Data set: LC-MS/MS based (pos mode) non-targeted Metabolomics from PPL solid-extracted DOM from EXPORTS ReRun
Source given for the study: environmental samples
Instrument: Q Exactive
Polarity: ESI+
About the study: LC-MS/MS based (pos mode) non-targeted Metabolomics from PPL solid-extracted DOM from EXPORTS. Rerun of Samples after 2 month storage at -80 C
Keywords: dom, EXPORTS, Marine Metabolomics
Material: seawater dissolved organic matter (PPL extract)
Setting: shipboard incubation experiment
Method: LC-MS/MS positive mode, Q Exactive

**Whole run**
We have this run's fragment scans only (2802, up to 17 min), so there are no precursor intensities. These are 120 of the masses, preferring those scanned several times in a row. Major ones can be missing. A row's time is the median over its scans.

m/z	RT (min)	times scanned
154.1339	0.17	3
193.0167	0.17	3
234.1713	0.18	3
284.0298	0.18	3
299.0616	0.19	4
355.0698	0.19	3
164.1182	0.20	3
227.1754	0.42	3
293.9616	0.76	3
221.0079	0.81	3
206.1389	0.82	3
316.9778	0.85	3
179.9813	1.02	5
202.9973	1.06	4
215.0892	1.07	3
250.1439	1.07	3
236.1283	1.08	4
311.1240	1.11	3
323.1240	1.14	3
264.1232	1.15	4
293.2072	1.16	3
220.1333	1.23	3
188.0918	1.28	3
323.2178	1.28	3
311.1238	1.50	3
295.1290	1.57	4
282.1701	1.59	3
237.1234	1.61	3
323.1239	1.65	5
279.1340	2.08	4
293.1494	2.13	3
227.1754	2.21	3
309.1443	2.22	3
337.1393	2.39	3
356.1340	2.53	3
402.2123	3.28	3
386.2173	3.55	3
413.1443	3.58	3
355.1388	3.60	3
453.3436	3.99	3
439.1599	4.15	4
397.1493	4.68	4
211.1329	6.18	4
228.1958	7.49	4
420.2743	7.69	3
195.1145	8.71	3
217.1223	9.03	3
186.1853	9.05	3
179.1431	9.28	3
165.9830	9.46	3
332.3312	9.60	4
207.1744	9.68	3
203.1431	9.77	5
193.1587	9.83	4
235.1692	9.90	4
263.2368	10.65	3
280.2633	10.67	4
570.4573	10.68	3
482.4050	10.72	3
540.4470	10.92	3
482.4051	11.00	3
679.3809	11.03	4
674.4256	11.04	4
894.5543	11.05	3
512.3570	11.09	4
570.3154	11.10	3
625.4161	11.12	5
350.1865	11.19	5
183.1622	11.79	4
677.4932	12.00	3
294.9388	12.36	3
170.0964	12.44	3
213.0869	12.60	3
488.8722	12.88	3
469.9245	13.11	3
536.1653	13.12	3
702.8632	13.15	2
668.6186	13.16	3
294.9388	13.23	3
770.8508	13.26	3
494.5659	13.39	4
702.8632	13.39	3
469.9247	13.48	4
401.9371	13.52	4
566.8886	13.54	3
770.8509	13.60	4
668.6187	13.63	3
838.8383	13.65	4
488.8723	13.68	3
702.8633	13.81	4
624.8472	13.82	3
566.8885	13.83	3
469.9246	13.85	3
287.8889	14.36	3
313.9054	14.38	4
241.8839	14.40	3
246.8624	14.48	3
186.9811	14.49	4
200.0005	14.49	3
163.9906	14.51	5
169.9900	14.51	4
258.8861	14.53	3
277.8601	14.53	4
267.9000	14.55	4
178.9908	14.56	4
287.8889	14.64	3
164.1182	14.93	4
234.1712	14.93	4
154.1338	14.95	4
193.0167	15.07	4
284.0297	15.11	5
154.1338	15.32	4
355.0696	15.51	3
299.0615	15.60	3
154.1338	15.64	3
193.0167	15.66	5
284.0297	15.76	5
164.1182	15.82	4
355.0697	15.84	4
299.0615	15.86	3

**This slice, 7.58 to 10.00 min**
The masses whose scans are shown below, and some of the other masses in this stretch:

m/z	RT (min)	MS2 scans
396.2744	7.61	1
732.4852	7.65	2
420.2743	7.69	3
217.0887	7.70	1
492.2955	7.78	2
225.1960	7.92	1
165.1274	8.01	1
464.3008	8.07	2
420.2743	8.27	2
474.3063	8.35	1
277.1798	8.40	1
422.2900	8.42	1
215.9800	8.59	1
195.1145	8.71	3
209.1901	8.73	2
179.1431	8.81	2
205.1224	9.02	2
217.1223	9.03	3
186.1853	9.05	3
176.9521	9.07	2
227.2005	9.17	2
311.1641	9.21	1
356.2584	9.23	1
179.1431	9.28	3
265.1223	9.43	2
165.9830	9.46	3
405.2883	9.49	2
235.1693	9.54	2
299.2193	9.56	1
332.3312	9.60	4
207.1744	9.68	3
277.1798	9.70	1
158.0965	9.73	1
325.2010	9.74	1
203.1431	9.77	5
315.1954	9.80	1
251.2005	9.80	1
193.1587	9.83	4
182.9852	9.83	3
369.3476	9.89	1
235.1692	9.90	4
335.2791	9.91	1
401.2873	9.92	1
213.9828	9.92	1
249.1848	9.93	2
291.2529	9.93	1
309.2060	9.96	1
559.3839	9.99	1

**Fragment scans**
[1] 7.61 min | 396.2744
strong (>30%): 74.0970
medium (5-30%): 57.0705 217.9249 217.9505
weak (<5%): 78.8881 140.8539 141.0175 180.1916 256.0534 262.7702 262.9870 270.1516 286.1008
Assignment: The ion is C22H38NO5+. This scan alone may not settle the call.
Assigned peaks:
- 74.0970 C4H12N+
- 57.0705 C4H9+

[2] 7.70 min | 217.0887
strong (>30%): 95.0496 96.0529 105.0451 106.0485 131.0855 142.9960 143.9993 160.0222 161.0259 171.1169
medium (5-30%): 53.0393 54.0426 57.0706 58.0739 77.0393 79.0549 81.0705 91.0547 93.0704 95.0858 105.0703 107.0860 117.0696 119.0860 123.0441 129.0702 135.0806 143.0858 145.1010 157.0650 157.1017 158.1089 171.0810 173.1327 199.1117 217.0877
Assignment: Likely magnesium adduct ion: MgC4H16N3O4Na+.

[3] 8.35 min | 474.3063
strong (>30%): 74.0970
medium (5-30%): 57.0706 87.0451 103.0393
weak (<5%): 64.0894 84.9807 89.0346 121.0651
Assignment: Tentative composition C24H44NO8+.
Assigned peaks:
- 121.0651 C8H9O+
- 103.0393 C4H7O3+
- 87.0451 C4H7O2+
- 57.0706 C4H9+

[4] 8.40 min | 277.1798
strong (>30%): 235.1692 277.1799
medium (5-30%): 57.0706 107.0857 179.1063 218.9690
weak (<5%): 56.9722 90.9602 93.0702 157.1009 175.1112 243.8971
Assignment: Ion C17H25O3+, likely [M+H]+ of C17H24O3; structure open.
Assigned peaks:
- 277.1799 C17H25O3+ (precursor)
- 235.1692 C15H23O2+
- 179.1063 C11H15O2+
- 157.1009 C12H13+
- 107.0857 C8H11+
- 93.0702 C7H9+
- 57.0706 C4H9+
Ranked candidates for C17H24O3 [M+H]+:
- (2,6-ditert-butyl-4-formylphenyl) acetate, CC(=O)Oc1c(C(C)(C)C)cc(C=O)cc1C(C)(C)C, p=38%
- (2,4-ditert-butyl-6-formylphenyl) acetate, CC(=O)Oc1c(C=O)cc(C(C)(C)C)cc1C(C)(C)C, p=5%
- (3,6-ditert-butyl-2-formylphenyl) acetate, CC(=O)Oc1c(C(C)(C)C)ccc(C(C)(C)C)c1C=O, p=3%
- CC(=O)OC=C1C=C(C(C)(C)C)C(=O)C(C(C)(C)C)=C1, p=3%
- something else, p=51%

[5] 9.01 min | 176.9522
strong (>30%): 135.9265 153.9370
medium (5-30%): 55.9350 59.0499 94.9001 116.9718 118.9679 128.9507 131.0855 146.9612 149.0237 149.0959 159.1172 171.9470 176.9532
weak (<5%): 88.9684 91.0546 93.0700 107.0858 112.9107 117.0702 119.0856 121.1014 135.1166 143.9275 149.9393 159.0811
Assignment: Reads as inorganic or metal-containing ion.

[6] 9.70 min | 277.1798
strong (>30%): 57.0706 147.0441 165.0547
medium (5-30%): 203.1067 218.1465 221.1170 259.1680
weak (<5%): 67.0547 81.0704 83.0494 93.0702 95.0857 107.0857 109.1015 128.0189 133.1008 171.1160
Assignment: [M+H]+ of C17H24O3, probably 3,5-Di-tert-butyl-4-hydroxycinnamic acid, (E)-, CC(C)(C)c1cc(C=CC(=O)O)cc(C(C)(C)C)c1O.
Assigned peaks:
- 221.1170 C13H17O3+ from *c1cc(C=CC(=O)O)cc(C(C)(C)C)c1O
- 203.1067 C13H15O2+
- 165.0547 C9H9O3+
- 147.0441 C9H7O2+ coumaroyl acylium
- 83.0494 C5H7O+
- 57.0706 C4H9+ from *C(C)(C)C
Ranked candidates for C17H24O3 [M+H]+:
- 3,5-Di-tert-butyl-4-hydroxycinnamic acid, (E)-, CC(C)(C)c1cc(C=CC(=O)O)cc(C(C)(C)C)c1O, p=71%
- 6,8-ditert-butyl-2-hydroxy-2,3-dihydrochromen-4-one, CC(C)(C)c1cc2c(c(C(C)(C)C)c1)OC(O)CC2=O, p=4%
- something else, p=25%

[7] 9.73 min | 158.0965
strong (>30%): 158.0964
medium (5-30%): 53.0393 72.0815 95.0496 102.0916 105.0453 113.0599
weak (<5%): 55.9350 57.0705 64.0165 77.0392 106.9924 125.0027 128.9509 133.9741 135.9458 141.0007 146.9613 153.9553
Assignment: Fragments with one fitting formula: 77.0392 C6H5+, 57.0705 C4H9+.

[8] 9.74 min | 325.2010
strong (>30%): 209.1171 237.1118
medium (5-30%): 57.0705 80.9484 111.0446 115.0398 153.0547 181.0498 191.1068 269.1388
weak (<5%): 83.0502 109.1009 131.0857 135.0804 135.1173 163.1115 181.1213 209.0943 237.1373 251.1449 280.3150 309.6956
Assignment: Ion C18H29O5+, likely [M+H]+ of C18H28O5; structure open.
Assigned peaks:
- 269.1388 C14H21O5+
- 237.1118 C13H17O4+
- 209.1171 C12H17O3+
- 191.1068 C12H15O2+
- 181.0498 C9H9O4+
- 153.0547 C8H9O3+
- 115.0398 C5H7O3+
- 111.0446 C6H7O2+
- 57.0705 C4H9+

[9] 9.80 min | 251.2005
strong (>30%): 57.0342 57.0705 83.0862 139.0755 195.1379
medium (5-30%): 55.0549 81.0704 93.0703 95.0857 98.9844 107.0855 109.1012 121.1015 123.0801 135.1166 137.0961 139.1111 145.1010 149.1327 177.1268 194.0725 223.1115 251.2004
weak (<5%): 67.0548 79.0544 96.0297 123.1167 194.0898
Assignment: Ion C16H27O2+, likely [M+H]+ of C16H26O2; structure open.
Assigned peaks:
- 251.2004 C16H27O2+ (precursor)
- 195.1379 C12H19O2+
- 177.1268 C12H17O+
- 149.1327 C11H17+
- 139.1111 C9H15O+
- 139.0755 C8H11O2+
- 137.0961 C9H13O+
- 135.1166 C10H15+
- 123.1167 C9H15+
- 123.0801 C8H11O+
- 121.1015 C9H13+
- 109.1012 C8H13+
- 107.0855 C8H11+
- 95.0857 C7H11+
- 93.0703 C7H9+
- 83.0862 C6H11+
- 81.0704 C6H9+
- 79.0544 C6H7+
- 67.0548 C5H7+
- 57.0705 C4H9+
- 57.0342 C3H5O+
- 55.0549 C4H7+

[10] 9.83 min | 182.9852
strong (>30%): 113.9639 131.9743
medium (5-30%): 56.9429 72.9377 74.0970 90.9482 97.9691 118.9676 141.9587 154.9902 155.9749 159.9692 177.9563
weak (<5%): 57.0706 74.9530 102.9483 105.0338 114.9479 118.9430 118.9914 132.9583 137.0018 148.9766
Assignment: Reads as inorganic or metal-containing ion.

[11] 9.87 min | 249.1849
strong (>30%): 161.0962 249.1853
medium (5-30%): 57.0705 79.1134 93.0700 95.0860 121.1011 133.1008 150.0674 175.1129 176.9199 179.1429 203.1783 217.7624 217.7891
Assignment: Ion C16H25O2+, likely [M+H]+ of C16H24O2; structure open.
Assigned peaks:
- 249.1853 C16H25O2+ (precursor)
- 179.1429 C12H19O+
- 175.1129 C12H15O+
- 161.0962 C11H13O+
- 150.0674 C9H10O2+•
- 133.1008 C10H13+
- 121.1011 C9H13+
- 95.0860 C7H11+
- 93.0700 C7H9+
- 57.0705 C4H9+
Ranked candidates for C16H24O2 [M+H]+:
- 2,5-bis(2-methylbutan-2-yl)cyclohexa-2,5-diene-1,4-dione, CCC(C)(C)C1=CC(=O)C(C(C)(C)CC)=CC1=O, p=35%
- 1-(2,2-dimethyl-3H-1-benzofuran-5-yl)-2-methylpentan-1-ol, CCCC(C)C(O)c1ccc2c(c1)CC(C)(C)O2, p=9%
- 1-(3,3-dimethyl-2H-1-benzofuran-5-yl)-2-ethylbutan-1-ol, CCC(CC)C(O)c1ccc2c(c1)C(C)(C)CO2, p=6%
- something else, p=50%

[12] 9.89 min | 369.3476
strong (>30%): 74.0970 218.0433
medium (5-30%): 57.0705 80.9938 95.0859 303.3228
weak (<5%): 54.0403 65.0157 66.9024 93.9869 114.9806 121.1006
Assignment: The ion is C22H45N2O2+. This scan alone may not settle the call.
Assigned peaks:
- 121.1006 C9H13+
- 95.0859 C7H11+
- 74.0970 C4H12N+
- 57.0705 C4H9+

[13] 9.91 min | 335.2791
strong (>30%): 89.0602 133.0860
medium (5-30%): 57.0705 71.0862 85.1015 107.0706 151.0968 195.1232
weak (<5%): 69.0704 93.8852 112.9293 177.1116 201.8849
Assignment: [M+H]+ of C18H38O5; a weak lead is 2-[2-[2-(2-decoxyethoxy)ethoxy]ethoxy]ethanol, CCCCCCCCCCOCCOCCOCCOCCO or something close to it.
Assigned peaks:
- 195.1232 C8H19O5+
- 151.0968 C6H15O4+
- 107.0706 C4H11O3+
- 85.1015 C6H13+
- 71.0862 C5H11+
- 57.0705 C4H9+

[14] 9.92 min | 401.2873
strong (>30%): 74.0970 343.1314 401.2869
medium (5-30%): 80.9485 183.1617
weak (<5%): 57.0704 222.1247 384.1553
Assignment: Tentative composition C20H42NaO6+. Another ion of the same compound would help confirm this. Some main peaks are unassigned, so the spectrum may be mixed.

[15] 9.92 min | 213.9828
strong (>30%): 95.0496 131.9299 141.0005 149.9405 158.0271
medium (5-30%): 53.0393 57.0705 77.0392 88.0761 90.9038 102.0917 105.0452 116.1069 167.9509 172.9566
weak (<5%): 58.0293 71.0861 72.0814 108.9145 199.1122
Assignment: Reads as inorganic or metal-containing ion. This scan alone may not settle the call.

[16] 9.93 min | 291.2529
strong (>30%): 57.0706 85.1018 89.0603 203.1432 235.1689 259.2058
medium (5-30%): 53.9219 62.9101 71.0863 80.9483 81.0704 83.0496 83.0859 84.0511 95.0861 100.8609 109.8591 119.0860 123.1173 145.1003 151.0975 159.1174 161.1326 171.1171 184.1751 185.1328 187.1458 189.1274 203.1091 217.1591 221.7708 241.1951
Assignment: [M+H]+ of C16H34O4; a weak lead is 2-[2-(2-decoxyethoxy)ethoxy]ethanol, CCCCCCCCCCOCCOCCOCCO or something close to it.

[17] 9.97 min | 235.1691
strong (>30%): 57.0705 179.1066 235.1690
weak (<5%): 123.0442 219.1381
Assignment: [M+H]+ of C15H22O2, probably 3,5-Ditert-butyl-4-hydroxybenzaldehyde, CC(C)(C)c1cc(C=O)cc(C(C)(C)C)c1O.
Assigned peaks:
- 235.1690 C15H23O2+ (precursor)
- 179.1066 C11H15O2+ from *c1cc(C=O)cc(C(C)(C)C)c1O
- 123.0442 C7H7O2+
- 57.0705 C4H9+ from *C(C)(C)C
Ranked candidates for C15H22O2 [M+H]+:
- 3,5-Ditert-butyl-4-hydroxybenzaldehyde, CC(C)(C)c1cc(C=O)cc(C(C)(C)C)c1O, p=88%
- 3,5-Di-tert-butylsalicylaldehyde, CC(C)(C)c1cc(C=O)c(O)c(C(C)(C)C)c1, p=6%
- something else, p=6%

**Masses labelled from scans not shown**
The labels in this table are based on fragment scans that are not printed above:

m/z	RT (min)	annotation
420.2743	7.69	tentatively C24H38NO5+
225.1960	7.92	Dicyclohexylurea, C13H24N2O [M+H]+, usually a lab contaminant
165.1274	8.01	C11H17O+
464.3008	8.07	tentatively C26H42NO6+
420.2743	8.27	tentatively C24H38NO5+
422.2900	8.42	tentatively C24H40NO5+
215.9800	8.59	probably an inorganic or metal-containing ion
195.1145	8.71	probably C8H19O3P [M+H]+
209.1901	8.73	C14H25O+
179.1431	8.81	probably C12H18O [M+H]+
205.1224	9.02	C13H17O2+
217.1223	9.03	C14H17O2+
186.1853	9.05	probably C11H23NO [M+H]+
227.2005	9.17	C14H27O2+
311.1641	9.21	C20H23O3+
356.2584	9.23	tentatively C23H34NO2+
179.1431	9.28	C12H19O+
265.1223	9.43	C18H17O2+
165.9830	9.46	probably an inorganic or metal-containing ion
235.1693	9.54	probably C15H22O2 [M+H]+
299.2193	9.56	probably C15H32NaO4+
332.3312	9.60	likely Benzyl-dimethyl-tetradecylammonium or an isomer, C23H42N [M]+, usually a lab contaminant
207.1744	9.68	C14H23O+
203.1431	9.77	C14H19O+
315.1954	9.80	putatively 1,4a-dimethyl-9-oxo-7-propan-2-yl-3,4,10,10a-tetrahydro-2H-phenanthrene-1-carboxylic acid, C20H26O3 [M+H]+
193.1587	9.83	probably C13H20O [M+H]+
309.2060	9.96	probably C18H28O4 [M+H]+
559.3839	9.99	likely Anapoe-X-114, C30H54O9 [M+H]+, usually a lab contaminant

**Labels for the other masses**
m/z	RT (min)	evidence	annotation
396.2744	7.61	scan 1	probably C22H38NO5+
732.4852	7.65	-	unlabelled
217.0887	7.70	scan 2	probably a magnesium adduct ion
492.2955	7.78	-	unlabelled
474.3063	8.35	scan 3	tentatively C24H44NO8+
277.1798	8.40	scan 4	probably C17H24O3 [M+H]+
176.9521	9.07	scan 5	probably an inorganic or metal-containing ion
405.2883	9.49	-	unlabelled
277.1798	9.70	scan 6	likely 3,5-Di-tert-butyl-4-hydroxycinnamic acid, (E)-, C17H24O3 [M+H]+, usually a lab contaminant
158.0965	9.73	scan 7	unlabelled
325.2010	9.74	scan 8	probably C18H28O5 [M+H]+
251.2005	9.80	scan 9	probably C16H26O2 [M+H]+
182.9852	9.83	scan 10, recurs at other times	probably an inorganic or metal-containing ion (perhaps background, or a peak's tail)
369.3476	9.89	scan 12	probably C22H45N2O2+
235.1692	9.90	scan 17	likely 3,5-Ditert-butyl-4-hydroxybenzaldehyde, C15H22O2 [M+H]+, usually a lab contaminant
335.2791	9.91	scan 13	tentatively 2-[2-[2-(2-decoxyethoxy)ethoxy]ethoxy]ethanol or an isomer, C18H38O5 [M+H]+, usually a lab contaminant
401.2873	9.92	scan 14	tentatively C20H42NaO6+ (the spectrum may be mixed)
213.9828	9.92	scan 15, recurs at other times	probably an inorganic or metal-containing ion (perhaps background, or a peak's tail)
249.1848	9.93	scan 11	probably C16H24O2 [M+H]+
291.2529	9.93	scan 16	tentatively 2-[2-(2-decoxyethoxy)ethoxy]ethanol or an isomer, C16H34O4 [M+H]+, usually a lab contaminant